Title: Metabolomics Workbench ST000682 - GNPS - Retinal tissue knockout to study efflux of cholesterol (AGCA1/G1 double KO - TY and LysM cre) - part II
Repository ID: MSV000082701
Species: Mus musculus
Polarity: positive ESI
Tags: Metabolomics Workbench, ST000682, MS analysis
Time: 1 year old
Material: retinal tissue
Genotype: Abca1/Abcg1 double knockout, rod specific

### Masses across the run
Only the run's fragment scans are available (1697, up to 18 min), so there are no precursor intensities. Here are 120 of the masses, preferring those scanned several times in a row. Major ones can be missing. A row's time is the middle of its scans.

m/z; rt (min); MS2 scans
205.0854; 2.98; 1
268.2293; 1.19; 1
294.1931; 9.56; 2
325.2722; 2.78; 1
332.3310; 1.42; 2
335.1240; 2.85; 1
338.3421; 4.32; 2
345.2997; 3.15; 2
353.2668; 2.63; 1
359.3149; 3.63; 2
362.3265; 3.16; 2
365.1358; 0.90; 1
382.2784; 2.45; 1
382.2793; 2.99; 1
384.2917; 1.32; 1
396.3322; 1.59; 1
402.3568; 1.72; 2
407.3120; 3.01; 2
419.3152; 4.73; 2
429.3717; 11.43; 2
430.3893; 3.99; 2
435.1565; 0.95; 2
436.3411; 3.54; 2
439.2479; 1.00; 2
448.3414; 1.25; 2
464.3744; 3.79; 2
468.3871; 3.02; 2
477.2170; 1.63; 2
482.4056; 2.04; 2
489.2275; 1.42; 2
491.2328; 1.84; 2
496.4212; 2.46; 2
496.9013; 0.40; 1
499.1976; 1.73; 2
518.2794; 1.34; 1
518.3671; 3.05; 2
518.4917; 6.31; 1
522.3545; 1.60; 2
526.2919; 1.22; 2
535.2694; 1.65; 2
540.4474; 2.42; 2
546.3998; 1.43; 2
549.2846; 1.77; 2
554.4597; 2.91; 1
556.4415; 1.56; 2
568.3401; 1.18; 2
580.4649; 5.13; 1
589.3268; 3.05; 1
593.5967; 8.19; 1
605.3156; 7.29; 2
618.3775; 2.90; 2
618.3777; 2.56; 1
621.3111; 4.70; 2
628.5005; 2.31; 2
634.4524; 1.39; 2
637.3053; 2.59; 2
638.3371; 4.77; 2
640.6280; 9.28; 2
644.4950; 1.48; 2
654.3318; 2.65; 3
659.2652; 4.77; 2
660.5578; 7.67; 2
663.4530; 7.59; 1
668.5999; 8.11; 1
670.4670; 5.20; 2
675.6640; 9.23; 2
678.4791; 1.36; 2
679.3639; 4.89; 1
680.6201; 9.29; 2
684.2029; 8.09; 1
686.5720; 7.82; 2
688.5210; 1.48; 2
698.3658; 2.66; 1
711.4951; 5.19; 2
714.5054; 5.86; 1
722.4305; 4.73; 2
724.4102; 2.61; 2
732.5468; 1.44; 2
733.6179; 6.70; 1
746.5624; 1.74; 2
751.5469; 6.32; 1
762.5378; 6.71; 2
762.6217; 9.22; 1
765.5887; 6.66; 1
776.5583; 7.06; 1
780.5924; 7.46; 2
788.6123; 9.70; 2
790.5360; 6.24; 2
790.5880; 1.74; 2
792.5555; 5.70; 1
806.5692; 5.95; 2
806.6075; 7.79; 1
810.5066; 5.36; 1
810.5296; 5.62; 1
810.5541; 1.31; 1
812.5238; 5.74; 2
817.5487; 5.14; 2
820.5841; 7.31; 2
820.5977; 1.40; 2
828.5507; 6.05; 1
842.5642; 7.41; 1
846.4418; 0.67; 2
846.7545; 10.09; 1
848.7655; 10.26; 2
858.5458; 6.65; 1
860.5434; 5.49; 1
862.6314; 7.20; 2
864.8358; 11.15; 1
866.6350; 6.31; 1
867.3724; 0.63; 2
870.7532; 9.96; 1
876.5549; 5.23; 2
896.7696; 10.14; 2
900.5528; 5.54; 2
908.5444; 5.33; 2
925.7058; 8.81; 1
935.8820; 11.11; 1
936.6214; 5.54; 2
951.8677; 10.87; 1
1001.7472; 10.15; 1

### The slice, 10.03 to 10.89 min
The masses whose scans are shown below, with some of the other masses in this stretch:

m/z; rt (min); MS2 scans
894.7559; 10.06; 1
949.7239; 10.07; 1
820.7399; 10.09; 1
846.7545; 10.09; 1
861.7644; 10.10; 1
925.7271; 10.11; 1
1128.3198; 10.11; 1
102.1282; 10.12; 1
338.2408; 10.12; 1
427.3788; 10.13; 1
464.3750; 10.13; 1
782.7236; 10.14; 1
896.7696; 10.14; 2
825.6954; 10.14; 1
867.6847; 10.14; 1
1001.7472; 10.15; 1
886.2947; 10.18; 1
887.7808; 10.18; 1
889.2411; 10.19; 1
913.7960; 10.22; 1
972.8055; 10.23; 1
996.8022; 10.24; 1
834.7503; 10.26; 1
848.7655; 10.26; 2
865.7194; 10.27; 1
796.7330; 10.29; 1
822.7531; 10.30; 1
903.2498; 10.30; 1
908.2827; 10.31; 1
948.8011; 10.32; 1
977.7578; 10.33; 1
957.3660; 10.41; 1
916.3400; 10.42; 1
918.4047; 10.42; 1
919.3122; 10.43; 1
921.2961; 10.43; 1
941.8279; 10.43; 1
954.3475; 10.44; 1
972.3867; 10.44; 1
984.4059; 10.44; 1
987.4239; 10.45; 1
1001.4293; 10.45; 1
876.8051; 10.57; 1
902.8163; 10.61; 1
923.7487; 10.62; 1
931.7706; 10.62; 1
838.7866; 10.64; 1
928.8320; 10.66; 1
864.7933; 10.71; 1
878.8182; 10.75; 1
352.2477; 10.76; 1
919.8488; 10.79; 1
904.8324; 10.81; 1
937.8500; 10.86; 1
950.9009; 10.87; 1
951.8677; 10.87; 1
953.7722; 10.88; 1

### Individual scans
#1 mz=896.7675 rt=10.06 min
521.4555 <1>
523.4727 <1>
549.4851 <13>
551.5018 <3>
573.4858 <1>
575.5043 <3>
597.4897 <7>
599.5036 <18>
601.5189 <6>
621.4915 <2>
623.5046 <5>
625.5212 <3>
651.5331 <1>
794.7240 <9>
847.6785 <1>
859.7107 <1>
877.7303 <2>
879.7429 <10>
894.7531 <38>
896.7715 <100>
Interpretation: Composition C57H102NO6+; not identified further. Likely class: Glycerolipids.
Annotated peaks: 549.4851 C35H65O4+; 551.5018 C35H67O4+; 575.5043 C37H67O4+; 597.4897 C39H65O4+; 599.5036 C39H67O4+; 601.5189 C39H69O4+; 623.5046 C41H67O4+; 625.5212 C41H69O4+; 794.7240 C49H96NO6+; 879.7429 C57H99O6+; 896.7715 C57H102NO6+ (precursor)

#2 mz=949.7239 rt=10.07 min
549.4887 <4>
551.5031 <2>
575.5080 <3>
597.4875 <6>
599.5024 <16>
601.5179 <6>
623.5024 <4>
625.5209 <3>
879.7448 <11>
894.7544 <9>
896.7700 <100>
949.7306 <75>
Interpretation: Composition C61H98NaO6+; not identified further. This ion alone may not settle the call. Much of the strong signal is not assigned to this ion.

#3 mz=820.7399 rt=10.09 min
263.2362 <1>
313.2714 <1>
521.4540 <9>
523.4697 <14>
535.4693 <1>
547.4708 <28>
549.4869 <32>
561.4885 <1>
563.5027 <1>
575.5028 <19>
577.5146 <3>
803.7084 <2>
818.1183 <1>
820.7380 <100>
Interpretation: triacylglycerol; TG 48:2; C51H94O6; [M+NH4]+. Sum composition; the individual chains are not resolved.
Annotated peaks: 521.4540 C33H61O4+; 523.4697 C33H63O4+; 547.4708 C35H63O4+; 549.4869 C35H65O4+; 575.5028 C37H67O4+; 803.7084 C51H95O6+; 820.7380 C51H98NO6+ (precursor)

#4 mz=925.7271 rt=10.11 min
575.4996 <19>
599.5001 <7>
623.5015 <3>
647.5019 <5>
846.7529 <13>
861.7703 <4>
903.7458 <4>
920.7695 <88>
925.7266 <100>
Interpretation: Composition C59H98NaO6+; not identified further. This ion alone may not settle the call.

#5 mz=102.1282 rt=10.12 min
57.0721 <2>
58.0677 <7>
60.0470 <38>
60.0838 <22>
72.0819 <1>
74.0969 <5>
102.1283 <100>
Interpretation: Best ion formula, uncertain: C6H16N+.

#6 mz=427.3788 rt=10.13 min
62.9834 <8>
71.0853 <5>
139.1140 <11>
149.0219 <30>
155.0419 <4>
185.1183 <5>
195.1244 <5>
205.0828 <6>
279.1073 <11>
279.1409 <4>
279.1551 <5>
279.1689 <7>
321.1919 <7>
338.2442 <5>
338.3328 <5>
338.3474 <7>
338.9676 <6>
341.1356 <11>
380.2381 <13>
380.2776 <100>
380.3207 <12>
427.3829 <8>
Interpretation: Best ion formula, uncertain: C26H51O4+. This spectrum alone may not be enough to confirm it. Much of the strong signal is not assigned to this ion.

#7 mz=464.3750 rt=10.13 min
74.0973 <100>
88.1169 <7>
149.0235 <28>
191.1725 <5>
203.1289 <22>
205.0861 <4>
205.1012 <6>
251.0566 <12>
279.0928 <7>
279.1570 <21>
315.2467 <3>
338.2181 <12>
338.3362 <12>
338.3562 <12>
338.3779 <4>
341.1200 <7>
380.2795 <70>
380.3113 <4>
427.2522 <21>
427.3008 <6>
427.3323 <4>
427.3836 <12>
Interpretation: Tentative formulas, best first: C28H50NO4+ 0.33. Fragments with one fitting formula: 74.0973 C4H12N+.

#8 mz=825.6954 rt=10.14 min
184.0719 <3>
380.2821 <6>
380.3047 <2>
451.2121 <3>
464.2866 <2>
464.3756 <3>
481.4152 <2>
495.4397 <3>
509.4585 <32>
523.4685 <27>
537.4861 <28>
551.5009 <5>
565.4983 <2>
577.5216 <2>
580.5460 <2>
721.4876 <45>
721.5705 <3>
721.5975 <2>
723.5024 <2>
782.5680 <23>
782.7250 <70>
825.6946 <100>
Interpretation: Comes out with scan 3, and the two masses fit one molecule, C51H94O6, as [M+NH4]+ there and [M+Na]+ here. That would make the ion C51H94NaO6+.

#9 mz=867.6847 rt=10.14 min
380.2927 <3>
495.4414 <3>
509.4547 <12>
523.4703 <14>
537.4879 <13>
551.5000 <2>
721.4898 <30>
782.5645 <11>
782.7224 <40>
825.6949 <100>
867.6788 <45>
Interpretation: Best ion formula, uncertain: C53H96KO6+. This ion alone may not settle the call.

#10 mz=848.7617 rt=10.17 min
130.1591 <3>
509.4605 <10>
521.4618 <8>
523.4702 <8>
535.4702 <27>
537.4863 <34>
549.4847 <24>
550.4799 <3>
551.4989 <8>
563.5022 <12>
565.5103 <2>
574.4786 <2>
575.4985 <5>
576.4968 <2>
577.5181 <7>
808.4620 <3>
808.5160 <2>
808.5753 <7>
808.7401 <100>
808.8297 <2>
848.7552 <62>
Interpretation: Best ion formula, uncertain: C53H100NO6+. The selected precursor is its M+2 isotope peak.

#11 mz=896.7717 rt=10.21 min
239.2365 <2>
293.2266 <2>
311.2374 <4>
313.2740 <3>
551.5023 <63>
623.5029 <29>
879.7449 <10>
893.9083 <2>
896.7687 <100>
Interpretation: [M+NH4]+ of TG 54:6, C57H98O6 (rule-based lipid annotation). Sum composition; the individual chains are not resolved.
Annotated peaks: 311.2374 C22H31O+; 313.2740 C19H37O3+; 551.5023 C35H67O4+; 623.5029 C41H67O4+; 879.7449 C57H99O6+; 896.7687 C57H102NO6+ (precursor)

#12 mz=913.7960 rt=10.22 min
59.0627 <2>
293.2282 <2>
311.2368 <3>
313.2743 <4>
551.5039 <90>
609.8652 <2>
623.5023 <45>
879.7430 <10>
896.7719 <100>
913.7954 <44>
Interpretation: Best ion formula, uncertain: C57H105N2O6+.
Annotated peaks: 551.5039 C35H67O4+; 623.5023 C36H67N2O6+; 896.7719 C57H102NO6+; 913.7954 C57H105N2O6+ (precursor)

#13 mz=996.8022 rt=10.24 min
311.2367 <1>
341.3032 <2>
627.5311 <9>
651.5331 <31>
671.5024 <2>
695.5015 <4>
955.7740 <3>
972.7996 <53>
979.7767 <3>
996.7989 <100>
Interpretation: Composition C65H106NO6+; not identified further.

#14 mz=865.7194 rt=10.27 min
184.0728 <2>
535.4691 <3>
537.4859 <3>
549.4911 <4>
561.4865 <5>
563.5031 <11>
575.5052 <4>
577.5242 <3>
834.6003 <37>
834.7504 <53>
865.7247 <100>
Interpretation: Best ion formula, uncertain: C54H98NaO6+. This ion alone may not settle the call.

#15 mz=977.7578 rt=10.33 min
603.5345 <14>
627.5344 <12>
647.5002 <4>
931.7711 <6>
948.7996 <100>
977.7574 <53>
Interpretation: Best ion formula, uncertain: C63H102NaO6+. This ion alone may not settle the call. Much of the strong signal is not assigned to this ion.

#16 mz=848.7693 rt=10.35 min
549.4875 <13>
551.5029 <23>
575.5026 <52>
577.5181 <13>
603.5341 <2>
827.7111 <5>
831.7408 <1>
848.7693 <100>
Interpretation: Lipid: TG 50:2 (C53H98O6, [M+NH4]+). Only the total of carbons and double bonds is known.
Annotated peaks: 549.4875 C35H65O4+; 551.5029 C35H67O4+; 575.5026 C37H67O4+; 577.5181 C37H69O4+; 848.7693 C53H102NO6+ (precursor)

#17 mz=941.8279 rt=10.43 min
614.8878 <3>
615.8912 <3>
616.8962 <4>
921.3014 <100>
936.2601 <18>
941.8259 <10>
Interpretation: Best ion formula, uncertain: C59H109N2O6+. This ion alone may not settle the call. Much of the strong signal is not assigned to this ion.

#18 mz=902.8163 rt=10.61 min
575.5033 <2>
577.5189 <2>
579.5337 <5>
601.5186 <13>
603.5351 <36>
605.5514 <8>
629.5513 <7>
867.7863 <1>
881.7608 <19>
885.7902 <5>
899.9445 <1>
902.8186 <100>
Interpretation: Lipid: TG 54:3 (C57H104O6, [M+NH4]+).
Annotated peaks: 575.5033 C37H67O4+; 577.5189 C37H69O4+; 579.5337 C37H71O4+; 601.5186 C39H69O4+; 603.5351 C39H71O4+; 605.5514 C39H73O4+; 629.5513 C41H73O4+; 885.7902 C57H105O6+; 902.8186 C57H108NO6+ (precursor)

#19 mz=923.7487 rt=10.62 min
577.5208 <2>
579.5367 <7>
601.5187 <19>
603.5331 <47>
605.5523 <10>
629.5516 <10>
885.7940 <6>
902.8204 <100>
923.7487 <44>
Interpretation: Appears at about the same time as scan 18, and together they fit one molecule, C57H104O6, as [M+NH4]+ there and [M+K]+ here. The ion is then C57H104KO6+.

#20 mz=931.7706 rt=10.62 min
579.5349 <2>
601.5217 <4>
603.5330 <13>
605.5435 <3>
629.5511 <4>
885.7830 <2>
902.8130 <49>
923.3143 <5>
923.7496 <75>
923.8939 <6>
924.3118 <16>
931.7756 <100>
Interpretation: Best ion formula, uncertain: C59H104NaO6+. This ion alone may not settle the call. Much of the strong signal is not assigned to this ion.

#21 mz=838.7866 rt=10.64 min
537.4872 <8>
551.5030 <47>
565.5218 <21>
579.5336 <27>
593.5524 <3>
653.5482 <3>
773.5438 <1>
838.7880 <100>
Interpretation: triacylglycerol; TG 49:0; C52H100O6; [M+NH4]+. Sum composition; the individual chains are not resolved.
Annotated peaks: 537.4872 C34H65O4+; 551.5030 C35H67O4+; 565.5218 C36H69O4+; 579.5336 C37H71O4+; 593.5524 C38H73O4+; 838.7880 C52H104NO6+ (precursor)

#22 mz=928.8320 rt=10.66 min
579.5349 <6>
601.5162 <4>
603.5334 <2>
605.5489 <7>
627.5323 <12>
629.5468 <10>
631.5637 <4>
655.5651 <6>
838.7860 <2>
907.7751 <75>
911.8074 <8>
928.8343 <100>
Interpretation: Composition C59H110NO6+; not identified further. A better scan would help confirm this.

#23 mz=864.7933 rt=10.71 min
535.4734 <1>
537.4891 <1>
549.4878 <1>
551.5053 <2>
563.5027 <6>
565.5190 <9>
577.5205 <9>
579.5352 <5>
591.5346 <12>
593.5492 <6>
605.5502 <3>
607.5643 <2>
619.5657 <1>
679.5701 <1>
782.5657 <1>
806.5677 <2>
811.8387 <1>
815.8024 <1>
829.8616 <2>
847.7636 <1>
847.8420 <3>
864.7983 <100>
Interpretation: Likely formula C54H102O6 ([M+NH4]+, ion C54H106NO6+). Likely class: Glycerolipids.
Annotated peaks: 535.4734 C34H63O4+; 537.4891 C34H65O4+; 549.4878 C35H65O4+; 551.5053 C35H67O4+; 563.5027 C36H67O4+; 565.5190 C36H69O4+; 577.5205 C37H69O4+; 579.5352 C37H71O4+; 591.5346 C38H71O4+; 593.5492 C38H73O4+; 605.5502 C39H73O4+; 607.5643 C39H75O4+; 619.5657 C40H75O4+; 864.7983 C54H106NO6+ (precursor)

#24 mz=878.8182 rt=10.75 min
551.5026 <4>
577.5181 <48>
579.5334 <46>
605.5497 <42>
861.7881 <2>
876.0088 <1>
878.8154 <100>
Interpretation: Level 3: TG 52:1 | C55H104O6 | [M+NH4]+. Sum composition; the individual chains are not resolved.
Annotated peaks: 551.5026 C35H67O4+; 577.5181 C37H69O4+; 579.5334 C37H71O4+; 605.5497 C39H73O4+; 878.8154 C55H108NO6+ (precursor)

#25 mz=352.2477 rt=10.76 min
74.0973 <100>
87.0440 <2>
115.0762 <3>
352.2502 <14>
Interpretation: Composition C20H34NO4+; not identified further.
Annotated peaks: 74.0973 C4H12N+; 352.2502 C20H34NO4+ (precursor)

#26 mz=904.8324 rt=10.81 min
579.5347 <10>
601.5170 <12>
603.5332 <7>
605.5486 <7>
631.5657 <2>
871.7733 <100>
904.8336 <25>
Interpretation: Best ion formula, uncertain: C57H110NO6+. Much of the strong signal is not assigned to this ion.

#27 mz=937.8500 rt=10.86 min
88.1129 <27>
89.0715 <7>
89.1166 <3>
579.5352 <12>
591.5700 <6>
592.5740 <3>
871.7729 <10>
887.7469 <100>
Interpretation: Fragments with one fitting formula: 89.0715 C3H9N2O+, 88.1129 C5H14N+.

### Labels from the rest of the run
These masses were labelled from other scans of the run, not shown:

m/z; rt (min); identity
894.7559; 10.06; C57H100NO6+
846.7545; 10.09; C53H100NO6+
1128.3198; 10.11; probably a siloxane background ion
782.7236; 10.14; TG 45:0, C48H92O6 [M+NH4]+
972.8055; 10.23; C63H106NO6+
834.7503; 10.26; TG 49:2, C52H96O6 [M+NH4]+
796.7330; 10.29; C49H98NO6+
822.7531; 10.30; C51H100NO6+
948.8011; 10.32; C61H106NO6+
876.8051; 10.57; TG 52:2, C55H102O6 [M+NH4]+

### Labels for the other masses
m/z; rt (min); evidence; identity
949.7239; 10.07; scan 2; probably C61H98NaO6+ (the spectrum may be mixed)
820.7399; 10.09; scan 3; TG 48:2, C51H94O6 [M+NH4]+
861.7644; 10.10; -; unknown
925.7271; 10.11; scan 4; probably C59H98NaO6+
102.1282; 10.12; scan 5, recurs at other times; tentatively C6H16N+ (perhaps background, or a peak's tail)
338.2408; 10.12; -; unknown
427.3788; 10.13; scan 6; tentatively C26H51O4+ (the spectrum may be mixed)
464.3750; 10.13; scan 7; unknown
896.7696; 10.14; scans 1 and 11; TG 54:6, C57H98O6 [M+NH4]+
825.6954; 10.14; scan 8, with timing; probably [M+Na]+ of the molecule that gives 820.7399 (TG 48:2)
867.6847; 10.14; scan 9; tentatively C53H96KO6+
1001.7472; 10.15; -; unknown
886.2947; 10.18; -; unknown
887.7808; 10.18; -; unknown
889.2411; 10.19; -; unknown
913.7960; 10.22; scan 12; tentatively C57H105N2O6+
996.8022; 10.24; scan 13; probably C65H106NO6+
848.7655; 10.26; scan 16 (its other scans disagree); TG 50:2, C53H98O6 [M+NH4]+
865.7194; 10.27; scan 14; tentatively C54H98NaO6+
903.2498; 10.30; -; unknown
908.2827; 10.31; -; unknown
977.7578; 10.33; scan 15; tentatively C63H102NaO6+ (the spectrum may be mixed)
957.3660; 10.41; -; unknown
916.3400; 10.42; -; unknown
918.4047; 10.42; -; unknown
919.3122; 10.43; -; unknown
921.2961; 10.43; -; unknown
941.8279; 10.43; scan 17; tentatively C59H109N2O6+ (the spectrum may be mixed)
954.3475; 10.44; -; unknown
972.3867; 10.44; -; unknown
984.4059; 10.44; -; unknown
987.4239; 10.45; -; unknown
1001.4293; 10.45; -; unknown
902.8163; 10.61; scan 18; TG 54:3, C57H104O6 [M+NH4]+
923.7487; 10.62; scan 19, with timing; probably [M+K]+ of the molecule that gives 902.8163 (TG 54:3)
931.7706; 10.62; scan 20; tentatively C59H104NaO6+ (the spectrum may be mixed)
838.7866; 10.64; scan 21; TG 49:0, C52H100O6 [M+NH4]+
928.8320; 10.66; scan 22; probably C59H110NO6+
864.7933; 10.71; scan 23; probably C54H102O6 [M+NH4]+
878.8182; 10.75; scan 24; TG 52:1, C55H104O6 [M+NH4]+
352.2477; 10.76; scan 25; C20H34NO4+
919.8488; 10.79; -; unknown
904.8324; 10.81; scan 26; tentatively C57H110NO6+ (the spectrum may be mixed)
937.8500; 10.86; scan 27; unknown
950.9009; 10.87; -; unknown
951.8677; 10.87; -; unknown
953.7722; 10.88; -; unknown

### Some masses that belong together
- At 10.09 min, 2 masses probably come from one molecule, TG 48:2 (C51H94O6): 820.7399 [M+NH4]+ and 825.6954 [M+Na]+.
- At 10.61 min, 2 masses probably come from one molecule, TG 54:3 (C57H104O6): 902.8163 [M+NH4]+ and 923.7487 [M+K]+.